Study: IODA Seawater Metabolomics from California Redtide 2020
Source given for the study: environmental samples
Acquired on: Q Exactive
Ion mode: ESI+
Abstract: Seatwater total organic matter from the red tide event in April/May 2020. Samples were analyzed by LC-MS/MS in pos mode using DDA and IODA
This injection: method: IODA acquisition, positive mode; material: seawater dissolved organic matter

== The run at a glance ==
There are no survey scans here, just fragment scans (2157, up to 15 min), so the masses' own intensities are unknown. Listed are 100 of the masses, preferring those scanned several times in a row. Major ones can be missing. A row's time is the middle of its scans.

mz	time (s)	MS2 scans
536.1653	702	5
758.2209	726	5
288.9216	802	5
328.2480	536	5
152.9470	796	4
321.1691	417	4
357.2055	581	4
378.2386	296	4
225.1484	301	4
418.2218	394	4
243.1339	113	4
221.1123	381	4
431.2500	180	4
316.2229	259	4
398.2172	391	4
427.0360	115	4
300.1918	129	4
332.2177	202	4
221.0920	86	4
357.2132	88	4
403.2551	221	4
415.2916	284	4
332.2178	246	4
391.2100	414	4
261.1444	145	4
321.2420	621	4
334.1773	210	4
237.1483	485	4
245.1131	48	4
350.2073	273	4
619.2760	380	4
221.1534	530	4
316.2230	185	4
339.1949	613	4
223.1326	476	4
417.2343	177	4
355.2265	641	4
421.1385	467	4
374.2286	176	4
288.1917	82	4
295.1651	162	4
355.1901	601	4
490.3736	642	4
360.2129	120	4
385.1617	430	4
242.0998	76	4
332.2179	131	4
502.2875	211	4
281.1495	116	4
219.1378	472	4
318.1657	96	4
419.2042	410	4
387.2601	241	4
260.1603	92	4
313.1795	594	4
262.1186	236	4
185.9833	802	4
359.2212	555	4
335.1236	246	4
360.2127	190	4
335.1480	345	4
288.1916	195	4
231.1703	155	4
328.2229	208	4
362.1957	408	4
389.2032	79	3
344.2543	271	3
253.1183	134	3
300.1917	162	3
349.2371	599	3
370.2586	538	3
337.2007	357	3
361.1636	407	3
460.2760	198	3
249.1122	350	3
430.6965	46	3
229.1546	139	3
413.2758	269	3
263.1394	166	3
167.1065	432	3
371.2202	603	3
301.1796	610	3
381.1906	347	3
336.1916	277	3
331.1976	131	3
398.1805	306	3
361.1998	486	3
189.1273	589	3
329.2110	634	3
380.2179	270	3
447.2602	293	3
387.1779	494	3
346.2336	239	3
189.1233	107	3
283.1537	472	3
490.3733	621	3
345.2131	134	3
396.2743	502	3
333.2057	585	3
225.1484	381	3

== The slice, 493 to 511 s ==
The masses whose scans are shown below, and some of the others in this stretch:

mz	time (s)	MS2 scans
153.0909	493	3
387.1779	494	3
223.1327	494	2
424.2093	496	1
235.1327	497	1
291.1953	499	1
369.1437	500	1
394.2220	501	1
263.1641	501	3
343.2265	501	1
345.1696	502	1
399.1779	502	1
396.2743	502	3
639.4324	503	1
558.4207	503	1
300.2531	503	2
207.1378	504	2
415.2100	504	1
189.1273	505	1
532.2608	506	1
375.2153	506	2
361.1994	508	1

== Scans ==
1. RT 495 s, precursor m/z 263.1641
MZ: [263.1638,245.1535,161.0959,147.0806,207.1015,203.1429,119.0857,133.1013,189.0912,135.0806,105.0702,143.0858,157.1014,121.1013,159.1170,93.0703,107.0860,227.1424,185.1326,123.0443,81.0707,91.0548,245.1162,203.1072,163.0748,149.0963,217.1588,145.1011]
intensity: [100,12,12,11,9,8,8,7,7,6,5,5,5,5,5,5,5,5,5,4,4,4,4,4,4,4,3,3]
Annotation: Composition C16H23O3+; not identified further.
Annotated peaks: 263.1638: C16H23O3+ (precursor); 245.1535: C16H21O2+ (loss of H2O); 227.1424: C16H19O+ (loss of 2 H2O); 217.1588: C15H21O+ (loss of CH2O2); 207.1015: C12H15O3+ (loss of C4H8); 203.1429: C14H19O+ (loss of C2H4O2); 203.1072: C13H15O2+ (loss of C3H8O); 189.0912: C12H13O2+ (loss of C4H10O); 185.1326: C14H17+ (loss of C2H6O3); 163.0748: C10H11O2+; 161.0959: C11H13O+; 159.1170: C12H15+; 157.1014: C12H13+; 149.0963: C10H13O+; 147.0806: C10H11O+; 145.1011: C11H13+; 143.0858: C11H11+; 135.0806: C9H11O+; 133.1013: C10H13+; 123.0443: C7H7O2+; 121.1013: C9H13+; 119.0857: C9H11+; 107.0860: C8H11+; 105.0702: C8H9+; 93.0703: C7H9+; 91.0548: C7H7+; 81.0707: C6H9+

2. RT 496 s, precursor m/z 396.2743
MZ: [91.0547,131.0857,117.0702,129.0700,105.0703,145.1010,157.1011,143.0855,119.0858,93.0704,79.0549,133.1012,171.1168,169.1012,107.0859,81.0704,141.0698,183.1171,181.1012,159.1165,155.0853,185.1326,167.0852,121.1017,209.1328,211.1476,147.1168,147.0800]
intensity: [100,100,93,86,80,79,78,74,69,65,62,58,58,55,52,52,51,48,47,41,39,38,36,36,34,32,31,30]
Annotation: Composition C22H38NO5+; not identified further.
Annotated peaks: 211.1476: C16H19+; 209.1328: C16H17+; 185.1326: C14H17+; 183.1171: C14H15+; 181.1012: C14H13+; 171.1168: C13H15+; 169.1012: C13H13+; 167.0852: C13H11+; 159.1165: C12H15+; 157.1011: C12H13+; 155.0853: C12H11+; 147.1168: C11H15+; 147.0800: C10H11O+; 145.1010: C11H13+; 143.0855: C11H11+; 141.0698: C11H9+; 133.1012: C10H13+; 131.0857: C10H11+; 129.0700: C10H9+; 121.1017: C9H13+; 119.0858: C9H11+; 117.0702: C9H9+; 107.0859: C8H11+; 105.0703: C8H9+; 93.0704: C7H9+; 91.0547: C7H7+; 81.0704: C6H9+; 79.0549: C6H7+

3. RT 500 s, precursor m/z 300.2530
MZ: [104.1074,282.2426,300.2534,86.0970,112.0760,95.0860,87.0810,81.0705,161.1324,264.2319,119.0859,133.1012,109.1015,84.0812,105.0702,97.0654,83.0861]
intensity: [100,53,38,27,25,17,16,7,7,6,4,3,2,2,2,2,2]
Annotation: Ion C17H34NO3+, likely [M+H]+ of C17H33NO3; structure open.
Annotated peaks: 300.2534: C17H34NO3+ (precursor); 282.2426: C17H32NO2+ (loss of H2O); 264.2319: C17H30NO+ (loss of 2 H2O); 161.1324: C12H17+; 119.0859: C9H11+; 112.0760: C6H10NO+; 104.1074: C5H14NO+; 95.0860: C7H11+; 87.0810: C5H11O+; 86.0970: C5H12N+; 81.0705: C6H9+

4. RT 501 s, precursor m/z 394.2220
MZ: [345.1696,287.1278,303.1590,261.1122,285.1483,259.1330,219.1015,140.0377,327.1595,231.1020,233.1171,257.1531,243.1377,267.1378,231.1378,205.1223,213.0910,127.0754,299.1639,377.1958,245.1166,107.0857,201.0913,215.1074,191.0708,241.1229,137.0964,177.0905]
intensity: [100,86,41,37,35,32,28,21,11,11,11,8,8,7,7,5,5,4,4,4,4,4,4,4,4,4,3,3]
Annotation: Ion C21H32NO6+, likely [M+NH4]+ of C21H28O6; structure open.
Annotated peaks: 377.1958: C21H29O6+ (loss of NH3); 345.1696: C20H25O5+; 327.1595: C20H23O4+; 303.1590: C18H23O4+ (loss of C3H9NO2); 299.1639: C19H23O3+; 285.1483: C18H21O3+; 267.1378: C18H19O2+; 261.1122: C15H17O4+; 259.1330: C16H19O3+; 257.1531: C17H21O2+; 245.1166: C15H17O3+; 243.1377: C16H19O2+; 233.1171: C14H17O3+; 231.1378: C15H19O2+; 231.1020: C14H15O3+; 219.1015: C13H15O3+; 213.0910: C14H13O2+; 205.1223: C13H17O2+; 127.0754: C7H11O2+

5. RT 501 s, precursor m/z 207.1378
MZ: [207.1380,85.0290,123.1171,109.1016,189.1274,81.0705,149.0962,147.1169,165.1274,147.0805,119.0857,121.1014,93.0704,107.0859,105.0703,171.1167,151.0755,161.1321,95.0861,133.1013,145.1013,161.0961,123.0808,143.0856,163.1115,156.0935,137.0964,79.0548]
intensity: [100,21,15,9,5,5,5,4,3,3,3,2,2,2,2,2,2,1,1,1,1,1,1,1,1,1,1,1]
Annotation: Composition C13H19O2+; not identified further.
Annotated peaks: 207.1380: C13H19O2+ (precursor); 189.1274: C13H17O+ (loss of H2O); 171.1167: C13H15+ (loss of 2 H2O); 165.1274: C11H17O+ (loss of C2H2O); 163.1115: C11H15O+ (loss of C2H4O); 161.1321: C12H17+ (loss of CH2O2); 161.0961: C11H13O+ (loss of C2H6O); 151.0755: C9H11O2+ (loss of C4H8); 149.0962: C10H13O+ (loss of C3H6O); 147.1169: C11H15+ (loss of C2H4O2); 147.0805: C10H11O+ (loss of C3H8O); 145.1013: C11H13+ (loss of C2H6O2); 143.0856: C11H11+; 137.0964: C9H13O+ (loss of C4H6O); 133.1013: C10H13+ (loss of C3H6O2); 123.1171: C9H15+ (loss of C4H4O2); 123.0808: C8H11O+ (loss of C5H8O); 121.1014: C9H13+ (loss of C4H6O2); 119.0857: C9H11+ (loss of C4H8O2); 109.1016: C8H13+ (loss of C5H6O2); 107.0859: C8H11+; 105.0703: C8H9+; 95.0861: C7H11+; 93.0704: C7H9+; 85.0290: C4H5O2+; 81.0705: C6H9+

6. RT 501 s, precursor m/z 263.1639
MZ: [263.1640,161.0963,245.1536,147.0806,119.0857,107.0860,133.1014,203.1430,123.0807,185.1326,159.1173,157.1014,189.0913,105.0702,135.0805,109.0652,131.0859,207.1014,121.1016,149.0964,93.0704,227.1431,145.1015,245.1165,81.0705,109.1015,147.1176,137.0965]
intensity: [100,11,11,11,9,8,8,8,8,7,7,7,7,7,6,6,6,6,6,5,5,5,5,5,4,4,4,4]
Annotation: Composition C16H23O3+; not identified further.
Annotated peaks: 263.1640: C16H23O3+ (precursor); 245.1536: C16H21O2+ (loss of H2O); 227.1431: C16H19O+ (loss of 2 H2O); 207.1014: C12H15O3+ (loss of C4H8); 203.1430: C14H19O+ (loss of C2H4O2); 189.0913: C12H13O2+ (loss of C4H10O); 185.1326: C14H17+ (loss of C2H6O3); 161.0963: C11H13O+; 159.1173: C12H15+; 157.1014: C12H13+; 149.0964: C10H13O+; 147.1176: C11H15+; 147.0806: C10H11O+; 145.1015: C11H13+; 137.0965: C9H13O+; 135.0805: C9H11O+; 133.1014: C10H13+; 131.0859: C10H11+; 123.0807: C8H11O+; 121.1016: C9H13+; 119.0857: C9H11+; 109.1015: C8H13+; 109.0652: C7H9O+; 107.0860: C8H11+; 105.0702: C8H9+; 93.0704: C7H9+; 81.0705: C6H9+

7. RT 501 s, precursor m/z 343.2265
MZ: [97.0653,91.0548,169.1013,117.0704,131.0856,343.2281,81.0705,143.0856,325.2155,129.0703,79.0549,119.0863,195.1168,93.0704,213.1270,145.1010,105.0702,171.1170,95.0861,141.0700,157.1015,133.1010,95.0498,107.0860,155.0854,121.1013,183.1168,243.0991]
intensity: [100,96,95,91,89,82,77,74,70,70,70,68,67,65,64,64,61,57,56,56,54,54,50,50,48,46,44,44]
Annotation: Composition C22H31O3+; not identified further.
Annotated peaks: 343.2281: C22H31O3+ (precursor); 325.2155: C22H29O2+ (loss of H2O); 213.1270: C15H17O+; 195.1168: C15H15+; 183.1168: C14H15+; 171.1170: C13H15+; 169.1013: C13H13+; 157.1015: C12H13+; 155.0854: C12H11+; 145.1010: C11H13+; 143.0856: C11H11+; 141.0700: C11H9+; 133.1010: C10H13+; 131.0856: C10H11+; 129.0703: C10H9+; 121.1013: C9H13+; 119.0863: C9H11+; 117.0704: C9H9+; 107.0860: C8H11+; 105.0702: C8H9+; 97.0653: C6H9O+; 95.0861: C7H11+; 95.0498: C6H7O+; 93.0704: C7H9+; 91.0548: C7H7+; 81.0705: C6H9+; 79.0549: C6H7+

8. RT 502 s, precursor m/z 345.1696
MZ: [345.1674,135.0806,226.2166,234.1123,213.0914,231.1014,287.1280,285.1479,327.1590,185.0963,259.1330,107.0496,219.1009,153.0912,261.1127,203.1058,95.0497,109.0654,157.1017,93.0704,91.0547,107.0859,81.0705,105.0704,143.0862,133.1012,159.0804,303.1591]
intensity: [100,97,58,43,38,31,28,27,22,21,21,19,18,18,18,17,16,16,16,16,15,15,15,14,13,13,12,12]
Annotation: Neutral losses: H2O to 327.1590, C2H2O to 303.1591, C2H4O2 to 285.1479. Fragments with one fitting formula: 157.1017 C12H13+, 153.0912 C9H13O2+, 143.0862 C11H11+, 135.0806 C9H11O+, 133.1012 C10H13+, 109.0654 C7H9O+, 107.0859 C8H11+, 107.0496 C7H7O+, 105.0704 C8H9+, 95.0497 C6H7O+, 93.0704 C7H9+, 91.0547 C7H7+, 81.0705 C6H9+.

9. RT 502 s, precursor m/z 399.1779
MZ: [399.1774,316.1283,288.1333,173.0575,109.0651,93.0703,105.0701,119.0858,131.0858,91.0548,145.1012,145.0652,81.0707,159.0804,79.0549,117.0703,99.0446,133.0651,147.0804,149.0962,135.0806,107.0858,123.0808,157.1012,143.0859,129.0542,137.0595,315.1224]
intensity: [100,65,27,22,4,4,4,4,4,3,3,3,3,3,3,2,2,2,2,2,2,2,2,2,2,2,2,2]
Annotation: Comes out with scan 4, and the two masses fit one molecule, C21H28O6, as [M+NH4]+ there and [M+Na]+ here. The ion is then C21H28NaO6+.
Annotated peaks: 399.1774: C21H28NaO6+ (precursor); 316.1283: C16H21NaO5+•; 288.1333: C15H21NaO4+•; 173.0575: C9H10NaO2+; 159.0804: C11H11O+; 145.1012: C11H13+; 145.0652: C10H9O+; 131.0858: C10H11+; 119.0858: C9H11+; 109.0651: C7H9O+; 105.0701: C8H9+; 93.0703: C7H9+; 91.0548: C7H7+; 81.0707: C6H9+

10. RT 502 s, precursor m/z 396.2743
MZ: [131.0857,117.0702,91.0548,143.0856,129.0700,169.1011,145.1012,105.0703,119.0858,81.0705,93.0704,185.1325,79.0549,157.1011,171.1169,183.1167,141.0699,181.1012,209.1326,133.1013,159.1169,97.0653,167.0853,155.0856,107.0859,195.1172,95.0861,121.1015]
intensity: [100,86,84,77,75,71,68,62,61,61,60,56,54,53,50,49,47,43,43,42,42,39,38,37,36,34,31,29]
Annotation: Composition C22H38NO5+; not identified further.
Annotated peaks: 209.1326: C16H17+; 195.1172: C15H15+; 185.1325: C14H17+; 183.1167: C14H15+; 181.1012: C14H13+; 171.1169: C13H15+; 169.1011: C13H13+; 167.0853: C13H11+; 159.1169: C12H15+; 157.1011: C12H13+; 155.0856: C12H11+; 145.1012: C11H13+; 143.0856: C11H11+; 141.0699: C11H9+; 133.1013: C10H13+; 131.0857: C10H11+; 129.0700: C10H9+; 121.1015: C9H13+; 119.0858: C9H11+; 117.0702: C9H9+; 107.0859: C8H11+; 105.0703: C8H9+; 97.0653: C6H9O+; 95.0861: C7H11+; 93.0704: C7H9+; 91.0548: C7H7+; 81.0705: C6H9+; 79.0549: C6H7+

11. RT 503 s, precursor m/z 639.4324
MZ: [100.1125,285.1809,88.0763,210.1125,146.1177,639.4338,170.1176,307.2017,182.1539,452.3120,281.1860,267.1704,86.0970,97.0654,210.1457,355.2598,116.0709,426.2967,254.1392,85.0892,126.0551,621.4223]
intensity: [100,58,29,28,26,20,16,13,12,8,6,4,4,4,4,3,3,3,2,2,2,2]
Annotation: Ion C33H59N4O8+, likely [M+H]+ of C33H58N4O8; structure open. Class: Peptidomimetics.
Annotated peaks: 639.4338: C33H59N4O8+ (precursor); 452.3120: C24H42N3O5+; 307.2017: C17H27N2O3+; 285.1809: C14H25N2O4+; 281.1860: C15H25N2O3+; 267.1704: C14H23N2O3+; 210.1125: C11H16NO3+; 182.1539: C11H20NO+; 170.1176: C9H16NO2+; 146.1177: C7H16NO2+; 100.1125: C6H14N+; 88.0763: C4H10NO+

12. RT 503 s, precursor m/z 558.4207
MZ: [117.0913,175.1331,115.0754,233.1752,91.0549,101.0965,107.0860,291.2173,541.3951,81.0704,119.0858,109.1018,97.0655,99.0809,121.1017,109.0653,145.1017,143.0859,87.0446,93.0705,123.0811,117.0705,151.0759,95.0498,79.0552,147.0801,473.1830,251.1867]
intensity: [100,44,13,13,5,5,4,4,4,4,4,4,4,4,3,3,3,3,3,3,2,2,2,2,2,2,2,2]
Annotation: Tentatively PPG (9), CC(O)COC(C)COC(C)COC(C)COC(C)COC(C)COC(C)COC(C)COC(C)CO (C27H56O10, [M+NH4]+). Class: Organooxygen compounds.
Annotated peaks: 541.3951: C27H57O10+ (loss of NH3); 291.2173: C15H31O5+; 233.1752: C12H25O4+; 175.1331: C9H19O3+; 117.0913: C6H13O2+; 115.0754: C6H11O2+; 107.0860: C8H11+; 101.0965: C6H13O+; 91.0549: C7H7+
Ranked candidates for C27H56O10 [M+NH4]+: PPG (9), CC(O)COC(C)COC(C)COC(C)COC(C)COC(C)COC(C)COC(C)COC(C)CO 0.65; not listed 0.35

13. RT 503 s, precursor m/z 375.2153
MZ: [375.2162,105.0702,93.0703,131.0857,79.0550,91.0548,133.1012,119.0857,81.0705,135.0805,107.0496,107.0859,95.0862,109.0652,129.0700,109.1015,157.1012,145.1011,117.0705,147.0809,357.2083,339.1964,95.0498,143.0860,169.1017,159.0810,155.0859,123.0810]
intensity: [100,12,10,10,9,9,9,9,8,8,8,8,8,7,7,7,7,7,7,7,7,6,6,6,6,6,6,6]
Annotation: Composition C22H31O5+; not identified further.
Annotated peaks: 375.2162: C22H31O5+ (precursor); 339.1964: C22H27O3+ (loss of 2 H2O); 169.1017: C13H13+; 159.0810: C11H11O+; 157.1012: C12H13+; 155.0859: C12H11+; 147.0809: C10H11O+; 145.1011: C11H13+; 143.0860: C11H11+; 135.0805: C9H11O+; 133.1012: C10H13+; 131.0857: C10H11+; 129.0700: C10H9+; 123.0810: C8H11O+; 119.0857: C9H11+; 117.0705: C9H9+; 109.1015: C8H13+; 109.0652: C7H9O+; 107.0859: C8H11+; 107.0496: C7H7O+; 105.0702: C8H9+; 95.0862: C7H11+; 95.0498: C6H7O+; 93.0703: C7H9+; 91.0548: C7H7+; 81.0705: C6H9+; 79.0550: C6H7+

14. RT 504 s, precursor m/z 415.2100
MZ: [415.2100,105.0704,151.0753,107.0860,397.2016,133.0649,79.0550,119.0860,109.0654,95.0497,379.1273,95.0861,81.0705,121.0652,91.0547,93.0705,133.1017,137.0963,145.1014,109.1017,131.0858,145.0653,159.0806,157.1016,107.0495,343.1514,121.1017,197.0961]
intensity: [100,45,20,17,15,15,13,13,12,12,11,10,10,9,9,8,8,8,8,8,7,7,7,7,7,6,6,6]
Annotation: Formula C24H30O6 ([M+H]+), rings plus double bonds: 10. No structure assigned.
Annotated peaks: 415.2100: C24H31O6+ (precursor); 397.2016: C24H29O5+ (loss of H2O); 197.0961: C14H13O+; 159.0806: C11H11O+; 157.1016: C12H13+; 151.0753: C9H11O2+; 145.1014: C11H13+; 145.0653: C10H9O+; 137.0963: C9H13O+; 133.1017: C10H13+; 133.0649: C9H9O+; 131.0858: C10H11+; 121.1017: C9H13+; 121.0652: C8H9O+; 119.0860: C9H11+; 109.1017: C8H13+; 109.0654: C7H9O+; 107.0860: C8H11+; 107.0495: C7H7O+; 105.0704: C8H9+; 95.0861: C7H11+; 95.0497: C6H7O+; 93.0705: C7H9+; 91.0547: C7H7+; 81.0705: C6H9+; 79.0550: C6H7+

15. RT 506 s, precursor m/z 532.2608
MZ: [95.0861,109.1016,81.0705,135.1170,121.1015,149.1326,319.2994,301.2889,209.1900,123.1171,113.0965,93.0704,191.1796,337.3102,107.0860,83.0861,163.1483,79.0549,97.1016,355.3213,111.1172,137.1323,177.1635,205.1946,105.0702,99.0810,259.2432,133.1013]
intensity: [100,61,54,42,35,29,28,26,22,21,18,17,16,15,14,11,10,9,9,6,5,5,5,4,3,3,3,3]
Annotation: Fragments with one fitting formula: 163.1483 C12H19+, 149.1326 C11H17+, 135.1170 C10H15+, 123.1171 C9H15+, 121.1015 C9H13+, 113.0965 C7H13O+, 109.1016 C8H13+, 107.0860 C8H11+, 97.1016 C7H13+, 95.0861 C7H11+, 93.0704 C7H9+, 83.0861 C6H11+, 81.0705 C6H9+.

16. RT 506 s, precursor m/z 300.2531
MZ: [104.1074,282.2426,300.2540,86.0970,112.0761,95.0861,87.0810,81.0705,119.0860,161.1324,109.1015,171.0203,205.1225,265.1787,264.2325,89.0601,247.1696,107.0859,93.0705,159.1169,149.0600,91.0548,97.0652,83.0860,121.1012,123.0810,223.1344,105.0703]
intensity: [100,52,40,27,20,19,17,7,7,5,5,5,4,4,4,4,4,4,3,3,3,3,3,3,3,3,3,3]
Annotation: Ion C17H34NO3+, likely [M+H]+ of C17H33NO3; structure open.
Annotated peaks: 300.2540: C17H34NO3+ (precursor); 282.2426: C17H32NO2+ (loss of H2O); 264.2325: C17H30NO+ (loss of 2 H2O); 161.1324: C12H17+; 119.0860: C9H11+; 112.0761: C6H10NO+; 109.1015: C8H13+; 104.1074: C5H14NO+; 95.0861: C7H11+; 87.0810: C5H11O+; 86.0970: C5H12N+; 81.0705: C6H9+

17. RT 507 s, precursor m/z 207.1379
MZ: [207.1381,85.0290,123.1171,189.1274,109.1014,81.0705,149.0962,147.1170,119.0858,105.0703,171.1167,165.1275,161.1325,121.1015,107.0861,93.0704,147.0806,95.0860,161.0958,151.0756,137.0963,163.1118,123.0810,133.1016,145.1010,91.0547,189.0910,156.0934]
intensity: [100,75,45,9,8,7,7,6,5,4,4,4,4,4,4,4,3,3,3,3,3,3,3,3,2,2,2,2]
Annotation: Composition C13H19O2+; not identified further.
Annotated peaks: 207.1381: C13H19O2+ (precursor); 189.1274: C13H17O+ (loss of H2O); 171.1167: C13H15+ (loss of 2 H2O); 165.1275: C11H17O+ (loss of C2H2O); 161.1325: C12H17+ (loss of CH2O2); 161.0958: C11H13O+ (loss of C2H6O); 151.0756: C9H11O2+ (loss of C4H8); 149.0962: C10H13O+ (loss of C3H6O); 147.1170: C11H15+ (loss of C2H4O2); 147.0806: C10H11O+ (loss of C3H8O); 123.1171: C9H15+ (loss of C4H4O2); 121.1015: C9H13+ (loss of C4H6O2); 119.0858: C9H11+ (loss of C4H8O2); 109.1014: C8H13+ (loss of C5H6O2); 107.0861: C8H11+; 105.0703: C8H9+; 95.0860: C7H11+; 93.0704: C7H9+; 85.0290: C4H5O2+; 81.0705: C6H9+

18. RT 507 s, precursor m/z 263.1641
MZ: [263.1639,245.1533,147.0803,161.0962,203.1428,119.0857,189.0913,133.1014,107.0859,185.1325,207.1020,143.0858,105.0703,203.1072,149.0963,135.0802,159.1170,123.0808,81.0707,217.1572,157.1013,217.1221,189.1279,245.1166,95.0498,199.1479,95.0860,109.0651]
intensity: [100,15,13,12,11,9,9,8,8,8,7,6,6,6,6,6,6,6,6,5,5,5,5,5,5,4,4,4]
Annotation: Composition C16H23O3+; not identified further.
Annotated peaks: 263.1639: C16H23O3+ (precursor); 245.1533: C16H21O2+ (loss of H2O); 217.1221: C14H17O2+ (loss of C2H6O); 207.1020: C12H15O3+ (loss of C4H8); 203.1428: C14H19O+ (loss of C2H4O2); 203.1072: C13H15O2+ (loss of C3H8O); 199.1479: C15H19+ (loss of CH2O2 + H2O); 189.1279: C13H17O+ (loss of C3H6O2); 189.0913: C12H13O2+ (loss of C4H10O); 185.1325: C14H17+ (loss of C2H6O3); 161.0962: C11H13O+; 159.1170: C12H15+; 157.1013: C12H13+; 149.0963: C10H13O+; 147.0803: C10H11O+; 143.0858: C11H11+; 135.0802: C9H11O+; 133.1014: C10H13+; 123.0808: C8H11O+; 119.0857: C9H11+; 109.0651: C7H9O+; 107.0859: C8H11+; 105.0703: C8H9+; 95.0860: C7H11+; 95.0498: C6H7O+; 81.0707: C6H9+

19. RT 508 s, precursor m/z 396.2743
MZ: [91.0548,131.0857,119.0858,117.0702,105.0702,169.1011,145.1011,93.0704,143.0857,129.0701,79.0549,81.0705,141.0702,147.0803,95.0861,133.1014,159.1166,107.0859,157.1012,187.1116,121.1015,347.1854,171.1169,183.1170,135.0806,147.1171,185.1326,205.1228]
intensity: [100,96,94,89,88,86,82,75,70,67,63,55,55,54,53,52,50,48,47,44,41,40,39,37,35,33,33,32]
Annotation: Composition C22H38NO5+; not identified further.
Annotated peaks: 205.1228: C13H17O2+; 187.1116: C13H15O+; 185.1326: C14H17+; 183.1170: C14H15+; 171.1169: C13H15+; 169.1011: C13H13+; 159.1166: C12H15+; 157.1012: C12H13+; 147.1171: C11H15+; 147.0803: C10H11O+; 145.1011: C11H13+; 143.0857: C11H11+; 141.0702: C11H9+; 135.0806: C9H11O+; 133.1014: C10H13+; 131.0857: C10H11+; 129.0701: C10H9+; 121.1015: C9H13+; 119.0858: C9H11+; 117.0702: C9H9+; 107.0859: C8H11+; 105.0702: C8H9+; 95.0861: C7H11+; 93.0704: C7H9+; 91.0548: C7H7+; 81.0705: C6H9+; 79.0549: C6H7+

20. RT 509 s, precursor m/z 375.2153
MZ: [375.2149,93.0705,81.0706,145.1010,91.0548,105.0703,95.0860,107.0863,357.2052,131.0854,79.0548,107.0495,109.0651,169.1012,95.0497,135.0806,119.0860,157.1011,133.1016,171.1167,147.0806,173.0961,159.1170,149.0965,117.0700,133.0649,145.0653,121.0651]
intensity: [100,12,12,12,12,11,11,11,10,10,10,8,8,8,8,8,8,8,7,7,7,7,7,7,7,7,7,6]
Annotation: Composition C22H31O5+; not identified further.
Annotated peaks: 375.2149: C22H31O5+ (precursor); 357.2052: C22H29O4+ (loss of H2O); 173.0961: C12H13O+; 171.1167: C13H15+; 169.1012: C13H13+; 159.1170: C12H15+; 157.1011: C12H13+; 149.0965: C10H13O+; 147.0806: C10H11O+; 145.1010: C11H13+; 145.0653: C10H9O+; 135.0806: C9H11O+; 133.1016: C10H13+; 133.0649: C9H9O+; 131.0854: C10H11+; 121.0651: C8H9O+; 119.0860: C9H11+; 117.0700: C9H9+; 109.0651: C7H9O+; 107.0863: C8H11+; 107.0495: C7H7O+; 105.0703: C8H9+; 95.0860: C7H11+; 95.0497: C6H7O+; 93.0705: C7H9+; 91.0548: C7H7+; 81.0706: C6H9+; 79.0548: C6H7+

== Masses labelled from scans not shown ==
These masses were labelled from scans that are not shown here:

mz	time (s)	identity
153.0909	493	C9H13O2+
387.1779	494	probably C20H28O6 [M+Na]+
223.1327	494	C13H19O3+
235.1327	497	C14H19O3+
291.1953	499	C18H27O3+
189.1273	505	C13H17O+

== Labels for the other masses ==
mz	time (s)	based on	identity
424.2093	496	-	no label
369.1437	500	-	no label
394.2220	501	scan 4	probably C21H28O6 [M+NH4]+
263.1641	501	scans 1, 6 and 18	C16H23O3+
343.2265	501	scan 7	C22H31O3+
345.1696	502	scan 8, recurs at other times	no label (perhaps background, or a peak's tail)
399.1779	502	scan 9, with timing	probably [M+Na]+ of the molecule that gives 394.2220 (C21H28O6)
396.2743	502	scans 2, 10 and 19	C22H38NO5+
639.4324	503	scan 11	probably C33H58N4O8 [M+H]+
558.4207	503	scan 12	tentatively PPG (9), C27H56O10 [M+NH4]+, usually a lab contaminant
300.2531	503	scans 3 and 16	probably C17H33NO3 [M+H]+
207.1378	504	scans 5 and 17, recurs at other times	C13H19O2+ (perhaps background, or a peak's tail)
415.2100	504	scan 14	probably C24H30O6 [M+H]+
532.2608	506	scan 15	no label
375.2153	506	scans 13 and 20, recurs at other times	C22H31O5+ (perhaps background, or a peak's tail)
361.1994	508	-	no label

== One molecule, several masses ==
- At 501 s, 2 masses probably come from one molecule, C21H28O6: 394.2220 [M+NH4]+ and 399.1779 [M+Na]+.